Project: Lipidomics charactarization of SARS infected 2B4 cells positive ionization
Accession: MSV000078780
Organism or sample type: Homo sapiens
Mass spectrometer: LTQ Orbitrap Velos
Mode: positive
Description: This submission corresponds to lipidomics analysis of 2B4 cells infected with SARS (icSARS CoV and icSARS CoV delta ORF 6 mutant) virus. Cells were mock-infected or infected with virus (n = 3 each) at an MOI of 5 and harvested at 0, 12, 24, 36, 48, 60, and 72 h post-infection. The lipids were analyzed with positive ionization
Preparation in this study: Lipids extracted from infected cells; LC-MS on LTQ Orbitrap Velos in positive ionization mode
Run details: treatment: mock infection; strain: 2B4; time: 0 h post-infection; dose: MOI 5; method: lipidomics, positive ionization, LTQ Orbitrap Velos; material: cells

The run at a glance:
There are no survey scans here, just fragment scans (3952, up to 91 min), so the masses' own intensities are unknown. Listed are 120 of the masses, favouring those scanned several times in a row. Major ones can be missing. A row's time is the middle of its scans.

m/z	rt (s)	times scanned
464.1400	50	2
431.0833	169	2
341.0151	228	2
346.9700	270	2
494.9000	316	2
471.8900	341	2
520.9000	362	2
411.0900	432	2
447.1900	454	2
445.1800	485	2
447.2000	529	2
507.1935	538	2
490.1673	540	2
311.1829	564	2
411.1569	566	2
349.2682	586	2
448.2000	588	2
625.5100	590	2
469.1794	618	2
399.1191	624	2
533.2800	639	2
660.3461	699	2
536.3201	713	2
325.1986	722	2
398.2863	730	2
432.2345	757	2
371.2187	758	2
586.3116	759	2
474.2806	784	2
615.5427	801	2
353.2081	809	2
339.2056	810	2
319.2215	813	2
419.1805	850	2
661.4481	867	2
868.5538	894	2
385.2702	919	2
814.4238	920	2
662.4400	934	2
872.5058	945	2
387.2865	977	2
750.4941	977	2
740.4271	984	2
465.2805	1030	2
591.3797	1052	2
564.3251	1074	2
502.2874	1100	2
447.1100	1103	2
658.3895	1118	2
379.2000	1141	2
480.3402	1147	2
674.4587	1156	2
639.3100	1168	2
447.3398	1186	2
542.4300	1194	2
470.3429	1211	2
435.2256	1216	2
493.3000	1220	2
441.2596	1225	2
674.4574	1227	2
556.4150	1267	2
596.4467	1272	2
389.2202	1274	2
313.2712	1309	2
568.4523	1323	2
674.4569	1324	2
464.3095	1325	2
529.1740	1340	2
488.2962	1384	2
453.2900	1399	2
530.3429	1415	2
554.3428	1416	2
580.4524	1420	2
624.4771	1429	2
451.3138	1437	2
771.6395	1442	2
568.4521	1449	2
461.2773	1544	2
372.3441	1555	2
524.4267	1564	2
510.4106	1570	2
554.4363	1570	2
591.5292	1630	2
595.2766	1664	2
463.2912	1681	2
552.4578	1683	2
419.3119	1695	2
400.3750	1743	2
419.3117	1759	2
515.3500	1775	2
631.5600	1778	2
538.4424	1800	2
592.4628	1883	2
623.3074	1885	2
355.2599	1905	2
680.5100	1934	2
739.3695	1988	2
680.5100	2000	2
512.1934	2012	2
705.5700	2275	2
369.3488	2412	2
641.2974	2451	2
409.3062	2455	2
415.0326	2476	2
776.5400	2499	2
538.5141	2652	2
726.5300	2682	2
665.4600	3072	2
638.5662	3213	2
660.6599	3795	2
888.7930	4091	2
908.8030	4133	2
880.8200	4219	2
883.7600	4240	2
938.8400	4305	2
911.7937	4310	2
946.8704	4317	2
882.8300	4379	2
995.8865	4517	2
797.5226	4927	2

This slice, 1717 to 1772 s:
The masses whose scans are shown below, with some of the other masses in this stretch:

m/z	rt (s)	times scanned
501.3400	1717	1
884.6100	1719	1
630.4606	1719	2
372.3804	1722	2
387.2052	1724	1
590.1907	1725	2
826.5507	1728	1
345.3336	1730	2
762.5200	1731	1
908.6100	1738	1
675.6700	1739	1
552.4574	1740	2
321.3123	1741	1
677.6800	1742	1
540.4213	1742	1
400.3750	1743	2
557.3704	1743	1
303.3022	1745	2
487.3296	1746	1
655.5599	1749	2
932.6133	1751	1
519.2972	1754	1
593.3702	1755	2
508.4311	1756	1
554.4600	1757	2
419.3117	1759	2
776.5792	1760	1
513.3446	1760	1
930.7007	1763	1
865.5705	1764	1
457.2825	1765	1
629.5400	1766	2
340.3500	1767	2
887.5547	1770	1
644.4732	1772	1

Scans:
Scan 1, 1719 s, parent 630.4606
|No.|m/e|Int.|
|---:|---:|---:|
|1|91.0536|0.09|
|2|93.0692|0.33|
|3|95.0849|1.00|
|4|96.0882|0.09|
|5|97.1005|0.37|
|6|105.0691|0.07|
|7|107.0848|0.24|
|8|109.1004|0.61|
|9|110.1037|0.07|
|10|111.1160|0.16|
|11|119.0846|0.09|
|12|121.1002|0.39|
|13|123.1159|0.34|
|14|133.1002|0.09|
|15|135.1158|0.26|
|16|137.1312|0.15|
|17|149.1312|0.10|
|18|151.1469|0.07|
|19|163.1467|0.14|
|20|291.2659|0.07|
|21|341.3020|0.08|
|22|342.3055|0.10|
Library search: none. Formula: undetermined. By mass alone: 163.1467 C12H19+, 151.1469 C11H19+, 149.1312 C11H17+, 137.1312 C10H17+, 135.1158 C10H15+, 133.1002 C10H13+, 123.1159 C9H15+, 121.1002 C9H13+, 119.0846 C9H11+, 111.1160 C8H15+, 109.1004 C8H13+, 107.0848 C8H11+, 105.0691 C8H9+, 97.1005 C7H13+, 95.0849 C7H11+, 93.0692 C7H9+, 91.0536 C7H7+.

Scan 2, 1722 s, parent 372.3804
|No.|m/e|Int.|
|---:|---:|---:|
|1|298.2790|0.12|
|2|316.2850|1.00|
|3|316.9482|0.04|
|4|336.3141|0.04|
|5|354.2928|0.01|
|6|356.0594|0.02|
The ion is C23H50NO2+. This scan alone may not settle the call. Much of the strong signal is not assigned to this ion.

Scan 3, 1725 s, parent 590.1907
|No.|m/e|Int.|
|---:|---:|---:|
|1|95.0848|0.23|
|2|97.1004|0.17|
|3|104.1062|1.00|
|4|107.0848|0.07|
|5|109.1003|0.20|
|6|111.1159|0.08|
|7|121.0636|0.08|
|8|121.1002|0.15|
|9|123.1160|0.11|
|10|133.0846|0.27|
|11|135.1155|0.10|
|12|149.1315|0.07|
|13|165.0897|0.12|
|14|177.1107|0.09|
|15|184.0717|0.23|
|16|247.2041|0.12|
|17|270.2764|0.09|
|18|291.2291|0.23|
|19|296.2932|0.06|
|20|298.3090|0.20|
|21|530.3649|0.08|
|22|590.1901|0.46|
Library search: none. Formula candidates: C21H36NO18+ 0.19. By mass alone: 149.1315 C11H17+, 135.1155 C10H15+, 123.1160 C9H15+, 121.1002 C9H13+, 111.1159 C8H15+, 109.1003 C8H13+, 107.0848 C8H11+, 104.1062 C5H14NO+, 97.1004 C7H13+, 95.0848 C7H11+.

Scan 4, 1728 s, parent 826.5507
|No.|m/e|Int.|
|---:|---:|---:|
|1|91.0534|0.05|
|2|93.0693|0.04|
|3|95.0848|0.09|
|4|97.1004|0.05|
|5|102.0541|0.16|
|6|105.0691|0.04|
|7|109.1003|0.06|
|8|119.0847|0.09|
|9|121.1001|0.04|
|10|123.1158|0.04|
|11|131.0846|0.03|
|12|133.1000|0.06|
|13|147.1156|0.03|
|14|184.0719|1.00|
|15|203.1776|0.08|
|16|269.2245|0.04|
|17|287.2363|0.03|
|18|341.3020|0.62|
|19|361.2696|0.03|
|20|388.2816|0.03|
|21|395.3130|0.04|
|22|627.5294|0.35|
Likely formula C45H80NO10P ([M+H]+, ion C45H81NO10P+). Likely class: Glycerophospholipids.
Fragment ions: 91.0534: C7H7+ | 93.0693: C7H9+ | 95.0848: C7H11+ | 97.1004: C7H13+ | 102.0541: C4H8NO2+ | 105.0691: C8H9+ | 109.1003: C8H13+ | 119.0847: C9H11+ | 121.1001: C9H13+ | 133.1000: C10H13+ | 184.0719: C5H15NO4P+ | 203.1776: C15H23+ | 269.2245: C20H29+ | 341.3020: C21H41O3+ | 395.3130: C24H43O4+ | 627.5294: C41H71O4+
Chance of each structure for C45H80NO10P [M+H]+: CCCCCC=CCC=CCC=CCC=CCCCC(=O)OC(COC(=O)CCCCCCCCCCCCCCCCC)COP(=O)(O)OCCNCC(=O)O 24% | none of these 76%

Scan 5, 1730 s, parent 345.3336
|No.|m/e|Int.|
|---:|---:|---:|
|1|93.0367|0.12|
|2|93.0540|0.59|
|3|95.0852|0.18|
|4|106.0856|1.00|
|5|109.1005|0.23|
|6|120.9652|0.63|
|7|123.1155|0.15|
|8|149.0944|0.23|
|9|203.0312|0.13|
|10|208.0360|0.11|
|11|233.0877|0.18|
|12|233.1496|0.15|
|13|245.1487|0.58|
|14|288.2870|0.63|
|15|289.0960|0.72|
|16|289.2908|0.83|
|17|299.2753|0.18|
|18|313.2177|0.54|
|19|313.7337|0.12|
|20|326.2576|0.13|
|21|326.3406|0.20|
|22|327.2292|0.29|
Best ion formula, uncertain: C21H45O3+.

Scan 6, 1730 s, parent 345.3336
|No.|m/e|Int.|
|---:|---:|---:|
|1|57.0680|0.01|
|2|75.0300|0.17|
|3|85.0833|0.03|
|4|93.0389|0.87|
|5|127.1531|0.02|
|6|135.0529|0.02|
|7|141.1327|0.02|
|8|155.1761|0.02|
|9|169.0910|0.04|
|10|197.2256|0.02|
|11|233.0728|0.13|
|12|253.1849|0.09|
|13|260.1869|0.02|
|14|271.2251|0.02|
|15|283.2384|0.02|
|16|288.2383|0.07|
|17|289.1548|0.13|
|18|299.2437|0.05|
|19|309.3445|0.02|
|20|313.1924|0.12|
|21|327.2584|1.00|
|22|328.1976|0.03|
Best ion formula, uncertain: C21H45O3+. This scan alone may not settle the call. Much of the strong signal is not assigned to this ion.

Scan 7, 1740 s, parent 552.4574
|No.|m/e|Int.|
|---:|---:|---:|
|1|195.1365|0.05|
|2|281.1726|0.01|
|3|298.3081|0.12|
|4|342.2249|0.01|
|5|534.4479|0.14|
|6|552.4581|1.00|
Best ion formula, uncertain: C33H62NO5+. This scan alone may not settle the call.
Fragment ions: 195.1365: C12H19O2+ | 281.1726: C16H25O4+ | 298.3081: C19H40NO+ | 342.2249: C18H32NO5+ | 534.4479: C33H60NO4+ loss of H2O | 552.4581: C33H62NO5+ precursor

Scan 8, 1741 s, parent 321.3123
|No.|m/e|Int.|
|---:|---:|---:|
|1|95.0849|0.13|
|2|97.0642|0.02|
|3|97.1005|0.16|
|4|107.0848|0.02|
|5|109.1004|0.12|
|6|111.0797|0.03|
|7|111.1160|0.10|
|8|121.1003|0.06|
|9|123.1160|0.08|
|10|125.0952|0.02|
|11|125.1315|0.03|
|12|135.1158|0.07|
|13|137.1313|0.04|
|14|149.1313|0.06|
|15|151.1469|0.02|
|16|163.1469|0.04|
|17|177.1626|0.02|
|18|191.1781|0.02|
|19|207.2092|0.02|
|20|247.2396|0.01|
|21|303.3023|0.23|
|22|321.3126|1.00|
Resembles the [M+H-H2O]+ spectrum of Lactobacillic acid (CCCCCCC1CC1CCCCCCCCCC(=O)O, m/z 279.2682); the precursor differs by +C3H6. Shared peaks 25, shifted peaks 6. Ion formula C22H41O+.
Fragment ions: 95.0849: C7H11+ | 97.0642: C6H9O+ | 97.1005: C7H13+ | 107.0848: C8H11+ | 109.1004: C8H13+ | 111.0797: C7H11O+ | 111.1160: C8H15+ | 121.1003: C9H13+ | 123.1160: C9H15+ | 125.0952: C8H13O+ | 125.1315: C9H17+ | 135.1158: C10H15+ | 137.1313: C10H17+ | 149.1313: C11H17+ | 151.1469: C11H19+ | 163.1469: C12H19+ | 177.1626: C13H21+ | 191.1781: C14H23+ | 207.2092: C15H27+ | 247.2396: C18H31+ loss of C4H10O | 303.3023: C22H39+ loss of H2O | 321.3126: C22H41O+ precursor

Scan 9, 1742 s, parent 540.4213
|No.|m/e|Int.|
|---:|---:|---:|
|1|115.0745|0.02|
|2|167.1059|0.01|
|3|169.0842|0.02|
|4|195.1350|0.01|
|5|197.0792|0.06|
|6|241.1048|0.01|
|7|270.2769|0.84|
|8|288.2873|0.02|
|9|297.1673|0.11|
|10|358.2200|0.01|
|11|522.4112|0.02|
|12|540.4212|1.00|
Best ion formula, uncertain: C31H58NO6+. This scan alone may not settle the call.
Fragment ions: 197.0792: C10H13O4+ | 270.2769: C17H36NO+ | 297.1673: C16H25O5+ | 540.4212: C31H58NO6+ precursor

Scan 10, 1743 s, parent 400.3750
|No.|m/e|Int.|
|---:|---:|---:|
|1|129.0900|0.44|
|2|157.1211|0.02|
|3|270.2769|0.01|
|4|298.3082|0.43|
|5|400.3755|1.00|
Best ion formula, uncertain: C24H50NO3+.
Fragment ions: 129.0900: C7H13O2+ | 298.3082: C19H40NO+ | 400.3755: C24H50NO3+ precursor

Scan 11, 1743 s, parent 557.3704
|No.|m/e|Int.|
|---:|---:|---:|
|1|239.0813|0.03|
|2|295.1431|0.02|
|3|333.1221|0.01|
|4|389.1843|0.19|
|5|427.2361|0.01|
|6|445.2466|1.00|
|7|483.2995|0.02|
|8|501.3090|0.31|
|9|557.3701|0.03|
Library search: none. Formula candidates: C34H54O4P+ 0.42. Precursor loses C4H8 to 501.3090.

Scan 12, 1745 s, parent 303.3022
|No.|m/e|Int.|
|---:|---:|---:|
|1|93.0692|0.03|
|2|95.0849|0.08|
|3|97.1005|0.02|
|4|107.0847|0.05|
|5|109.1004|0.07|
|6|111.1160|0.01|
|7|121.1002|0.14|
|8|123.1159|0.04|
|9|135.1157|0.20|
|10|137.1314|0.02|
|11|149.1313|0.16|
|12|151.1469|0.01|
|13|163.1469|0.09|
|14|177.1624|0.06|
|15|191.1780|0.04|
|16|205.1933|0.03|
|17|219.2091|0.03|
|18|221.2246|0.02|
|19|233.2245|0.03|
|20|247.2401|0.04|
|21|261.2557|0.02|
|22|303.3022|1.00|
The ion is C22H39+.
Fragment ions: 93.0692: C7H9+ | 95.0849: C7H11+ | 97.1005: C7H13+ | 107.0847: C8H11+ | 109.1004: C8H13+ | 111.1160: C8H15+ | 121.1002: C9H13+ | 123.1159: C9H15+ | 135.1157: C10H15+ | 137.1314: C10H17+ | 149.1313: C11H17+ | 151.1469: C11H19+ | 163.1469: C12H19+ | 177.1624: C13H21+ | 191.1780: C14H23+ | 205.1933: C15H25+ loss of C7H14 | 219.2091: C16H27+ loss of C6H12 | 221.2246: C16H29+ loss of C6H10 | 233.2245: C17H29+ loss of C5H10 | 247.2401: C18H31+ loss of C4H8 | 261.2557: C19H33+ loss of C3H6 | 303.3022: C22H39+ precursor
Chance of each structure for C22H38 [M+H]+: CCC=CCC=CCC=CCC=CCCCCCCCCC (in silico) 11% | none of these 89%

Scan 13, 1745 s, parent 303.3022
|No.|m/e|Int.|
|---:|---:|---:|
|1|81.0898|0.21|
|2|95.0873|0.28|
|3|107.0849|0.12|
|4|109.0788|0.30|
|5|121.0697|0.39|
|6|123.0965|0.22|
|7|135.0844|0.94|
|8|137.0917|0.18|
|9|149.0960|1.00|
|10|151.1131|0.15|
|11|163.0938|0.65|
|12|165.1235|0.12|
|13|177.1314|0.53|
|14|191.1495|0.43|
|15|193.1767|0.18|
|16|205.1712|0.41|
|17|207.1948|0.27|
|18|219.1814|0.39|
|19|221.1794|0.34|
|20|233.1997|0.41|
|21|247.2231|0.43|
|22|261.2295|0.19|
The ion is C22H39+. This scan alone may not settle the call. Much of the strong signal is not assigned to this ion.

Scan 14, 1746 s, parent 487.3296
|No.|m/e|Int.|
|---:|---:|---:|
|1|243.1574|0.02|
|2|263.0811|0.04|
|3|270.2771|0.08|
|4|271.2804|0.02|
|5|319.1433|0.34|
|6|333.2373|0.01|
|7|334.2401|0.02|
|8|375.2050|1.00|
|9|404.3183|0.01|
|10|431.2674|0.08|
Likely formula C30H47O3P ([M+H]+, ion C30H48O3P+). Likely class: Benzene and substituted derivatives.
Fragment ions: 263.0811: C14H16O3P+ | 319.1433: C18H24O3P+ | 375.2050: C22H32O3P+ | 431.2674: C26H40O3P+ loss of C4H8
Chance of each structure for C30H47O3P [M+H]+: CCP(=O)(Oc1ccc(C(C)(C)C)cc1C(C)(C)C)Oc1ccc(C(C)(C)C)cc1C(C)(C)C (in silico) 8% | bis(2,4-ditert-butyl-6-methylphenyl) hydrogen phosphite, Cc1cc(C(C)(C)C)cc(C(C)(C)C)c1OP(O)Oc1c(C)cc(C(C)(C)C)cc1C(C)(C)C 6% | bis(2,4-ditert-butylphenyl) ethyl phosphite, CCOP(Oc1ccc(C(C)(C)C)cc1C(C)(C)C)Oc1ccc(C(C)(C)C)cc1C(C)(C)C 4% | bis(2,6-ditert-butyl-4-methylphenyl) hydrogen phosphite, Cc1cc(C(C)(C)C)c(OP(O)Oc2c(C(C)(C)C)cc(C)cc2C(C)(C)C)c(C(C)(C)C)c1 4% | none of these 78%

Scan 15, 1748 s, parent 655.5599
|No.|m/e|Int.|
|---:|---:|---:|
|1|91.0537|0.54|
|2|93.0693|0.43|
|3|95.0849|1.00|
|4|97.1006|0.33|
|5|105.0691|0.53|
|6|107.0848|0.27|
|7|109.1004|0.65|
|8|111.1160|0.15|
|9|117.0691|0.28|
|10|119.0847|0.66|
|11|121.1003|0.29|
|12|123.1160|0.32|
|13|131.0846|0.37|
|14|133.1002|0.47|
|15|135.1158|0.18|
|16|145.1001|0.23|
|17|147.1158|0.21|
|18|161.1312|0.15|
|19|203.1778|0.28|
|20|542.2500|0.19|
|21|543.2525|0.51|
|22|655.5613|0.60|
Likely formula C43H76O5 ([M+H-H2O]+, ion C43H75O4+). Likely class: Glycerolipids.
Fragment ions: 91.0537: C7H7+ | 93.0693: C7H9+ | 95.0849: C7H11+ | 97.1006: C7H13+ | 105.0691: C8H9+ | 107.0848: C8H11+ | 109.1004: C8H13+ | 111.1160: C8H15+ | 117.0691: C9H9+ | 119.0847: C9H11+ | 121.1003: C9H13+ | 123.1160: C9H15+ | 131.0846: C10H11+ | 133.1002: C10H13+ | 135.1158: C10H15+ | 145.1001: C11H13+ | 147.1158: C11H15+ | 161.1312: C12H17+ | 203.1778: C15H23+ | 655.5613: C43H75O4+ precursor

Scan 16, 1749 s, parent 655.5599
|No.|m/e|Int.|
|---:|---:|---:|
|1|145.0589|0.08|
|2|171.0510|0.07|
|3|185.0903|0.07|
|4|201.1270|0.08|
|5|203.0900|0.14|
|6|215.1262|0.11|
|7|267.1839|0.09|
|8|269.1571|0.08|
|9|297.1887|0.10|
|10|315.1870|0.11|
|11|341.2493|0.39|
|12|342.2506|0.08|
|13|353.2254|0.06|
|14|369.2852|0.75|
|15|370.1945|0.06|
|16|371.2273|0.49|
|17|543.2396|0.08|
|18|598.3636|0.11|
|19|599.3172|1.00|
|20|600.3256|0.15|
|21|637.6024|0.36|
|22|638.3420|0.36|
The ion is C43H75O4+. This scan alone may not settle the call. Much of the strong signal is not assigned to this ion.

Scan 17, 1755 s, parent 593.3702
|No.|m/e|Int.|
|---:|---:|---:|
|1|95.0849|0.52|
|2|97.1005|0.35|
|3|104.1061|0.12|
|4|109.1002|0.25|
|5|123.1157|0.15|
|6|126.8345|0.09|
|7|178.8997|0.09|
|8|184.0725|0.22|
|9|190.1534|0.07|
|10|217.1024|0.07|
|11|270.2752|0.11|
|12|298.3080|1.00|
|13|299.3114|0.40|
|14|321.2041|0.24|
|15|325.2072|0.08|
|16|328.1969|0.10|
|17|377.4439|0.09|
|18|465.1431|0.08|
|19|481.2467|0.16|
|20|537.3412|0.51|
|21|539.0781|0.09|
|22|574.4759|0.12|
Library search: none. Formula: undetermined. By mass alone: 123.1157 C9H15+, 109.1002 C8H13+, 104.1061 C5H14NO+, 97.1005 C7H13+, 95.0849 C7H11+.

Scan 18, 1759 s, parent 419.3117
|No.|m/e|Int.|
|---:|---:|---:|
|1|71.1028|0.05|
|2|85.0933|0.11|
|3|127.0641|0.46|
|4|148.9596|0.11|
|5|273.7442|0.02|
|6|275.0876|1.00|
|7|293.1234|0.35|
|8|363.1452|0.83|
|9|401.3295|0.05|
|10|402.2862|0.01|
The ion is C26H43O4+. This scan alone may not settle the call. Much of the strong signal is not assigned to this ion.

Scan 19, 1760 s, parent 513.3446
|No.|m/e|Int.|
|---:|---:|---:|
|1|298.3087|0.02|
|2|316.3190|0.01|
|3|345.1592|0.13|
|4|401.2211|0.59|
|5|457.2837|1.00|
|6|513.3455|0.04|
Best ion formula, uncertain: C32H50O3P+.
Fragment ions: 345.1592: C20H26O3P+ | 401.2211: C24H34O3P+ | 457.2837: C28H42O3P+ loss of C4H8 | 513.3455: C32H50O3P+ precursor
Chance of each structure for C32H49O3P [M+H]+: CC(C)COp1oc2c(C(C)(C)C)cc(C(C)(C)C)cc2c2cc(C(C)(C)C)cc(C(C)(C)C)c2o1 12% | CCCCOp1oc2c(C(C)(C)C)cc(C(C)(C)C)cc2c2cc(C(C)(C)C)cc(C(C)(C)C)c2o1 (in silico) 8% | CC(C)COp1oc2c(CC(C)C)cc(CC(C)C)cc2c2cc(CC(C)C)cc(CC(C)C)c2o1 4% | none of these 76%

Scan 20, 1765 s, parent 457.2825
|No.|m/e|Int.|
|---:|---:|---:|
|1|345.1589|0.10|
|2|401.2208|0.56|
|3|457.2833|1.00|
Likely formula C28H41O3P ([M+H]+, ion C28H42O3P+).
Fragment ions: 345.1589: C20H26O3P+ | 401.2208: C24H34O3P+ loss of C4H8 | 457.2833: C28H42O3P+ precursor
Chance of each structure for C28H41O3P [M+H]+: CC(C)(C)c1cc(C(C)(C)C)c2op(O)oc3c(C(C)(C)C)cc(C(C)(C)C)cc3c2c1 27% | none of these 73%

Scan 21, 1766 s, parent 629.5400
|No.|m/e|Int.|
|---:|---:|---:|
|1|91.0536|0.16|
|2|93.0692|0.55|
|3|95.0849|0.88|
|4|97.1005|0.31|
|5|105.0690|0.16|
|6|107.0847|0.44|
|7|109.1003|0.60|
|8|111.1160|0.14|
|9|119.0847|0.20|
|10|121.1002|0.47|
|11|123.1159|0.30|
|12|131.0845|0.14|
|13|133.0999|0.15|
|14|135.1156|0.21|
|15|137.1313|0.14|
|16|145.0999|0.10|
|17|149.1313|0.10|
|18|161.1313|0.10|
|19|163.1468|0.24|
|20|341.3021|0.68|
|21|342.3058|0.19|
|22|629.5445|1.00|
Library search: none. Formula candidates: C36H73N2O6+ 0.48. By mass alone: 163.1468 C12H19+, 161.1313 C12H17+, 149.1313 C11H17+, 145.0999 C11H13+, 137.1313 C10H17+, 135.1156 C10H15+, 133.0999 C10H13+, 131.0845 C10H11+, 123.1159 C9H15+, 121.1002 C9H13+, 119.0847 C9H11+, 111.1160 C8H15+, 109.1003 C8H13+, 107.0847 C8H11+, 105.0690 C8H9+, 97.1005 C7H13+, 95.0849 C7H11+, 93.0692 C7H9+, 91.0536 C7H7+.

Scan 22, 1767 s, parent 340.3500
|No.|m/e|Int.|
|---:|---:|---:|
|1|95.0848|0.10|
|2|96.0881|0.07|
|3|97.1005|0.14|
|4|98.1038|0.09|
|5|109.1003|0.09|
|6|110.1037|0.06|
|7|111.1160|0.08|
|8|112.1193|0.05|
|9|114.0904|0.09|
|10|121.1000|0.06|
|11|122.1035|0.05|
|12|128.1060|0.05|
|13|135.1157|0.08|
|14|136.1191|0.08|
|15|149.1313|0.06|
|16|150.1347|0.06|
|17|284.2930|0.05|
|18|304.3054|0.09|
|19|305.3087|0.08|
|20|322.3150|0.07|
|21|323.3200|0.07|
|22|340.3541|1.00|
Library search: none. Formula: undetermined. By mass alone: 135.1157 C10H15+, 121.1000 C9H13+, 111.1160 C8H15+, 109.1003 C8H13+, 97.1005 C7H13+, 95.0848 C7H11+.

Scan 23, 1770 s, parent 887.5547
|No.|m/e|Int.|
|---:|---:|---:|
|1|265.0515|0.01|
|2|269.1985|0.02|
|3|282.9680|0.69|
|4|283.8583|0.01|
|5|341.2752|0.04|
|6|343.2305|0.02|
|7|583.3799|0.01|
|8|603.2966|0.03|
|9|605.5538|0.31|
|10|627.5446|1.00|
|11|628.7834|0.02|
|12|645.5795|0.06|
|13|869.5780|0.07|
A weak lead: PI 38:4, C47H83O13P, [M+H]+. This scan alone may not settle the call.
Fragment ions: 645.5795: C42H77O4+

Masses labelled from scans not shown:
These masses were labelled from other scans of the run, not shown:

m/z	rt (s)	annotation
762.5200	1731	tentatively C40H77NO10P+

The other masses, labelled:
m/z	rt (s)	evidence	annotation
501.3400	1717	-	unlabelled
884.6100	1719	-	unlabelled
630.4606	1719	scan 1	unlabelled
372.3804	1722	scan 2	probably C23H50NO2+ (the spectrum may be mixed)
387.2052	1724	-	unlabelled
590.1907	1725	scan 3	unlabelled
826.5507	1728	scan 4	probably C45H80NO10P [M+H]+
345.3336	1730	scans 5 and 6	tentatively C21H45O3+
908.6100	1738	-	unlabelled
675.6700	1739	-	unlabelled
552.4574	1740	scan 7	tentatively C33H62NO5+
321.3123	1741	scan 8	C22H41O+
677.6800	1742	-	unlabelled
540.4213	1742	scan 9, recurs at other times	tentatively C31H58NO6+ (perhaps background, or a peak's tail)
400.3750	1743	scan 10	tentatively C24H50NO3+
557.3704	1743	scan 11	unlabelled
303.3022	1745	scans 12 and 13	C22H39+
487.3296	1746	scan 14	probably C30H47O3P [M+H]+
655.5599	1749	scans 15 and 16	probably C43H76O5 [M+H-H2O]+
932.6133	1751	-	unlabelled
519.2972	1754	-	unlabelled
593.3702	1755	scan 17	unlabelled
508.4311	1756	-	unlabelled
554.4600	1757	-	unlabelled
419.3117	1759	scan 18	probably C26H43O4+ (the spectrum may be mixed)
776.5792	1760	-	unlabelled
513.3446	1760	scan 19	tentatively C32H50O3P+
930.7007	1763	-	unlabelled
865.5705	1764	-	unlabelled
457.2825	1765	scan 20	probably C28H41O3P [M+H]+
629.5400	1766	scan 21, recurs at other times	unlabelled (perhaps background, or a peak's tail)
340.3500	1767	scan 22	unlabelled
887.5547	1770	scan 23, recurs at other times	tentatively PI 38:4, C47H83O13P [M+H]+ (perhaps background, or a peak's tail)
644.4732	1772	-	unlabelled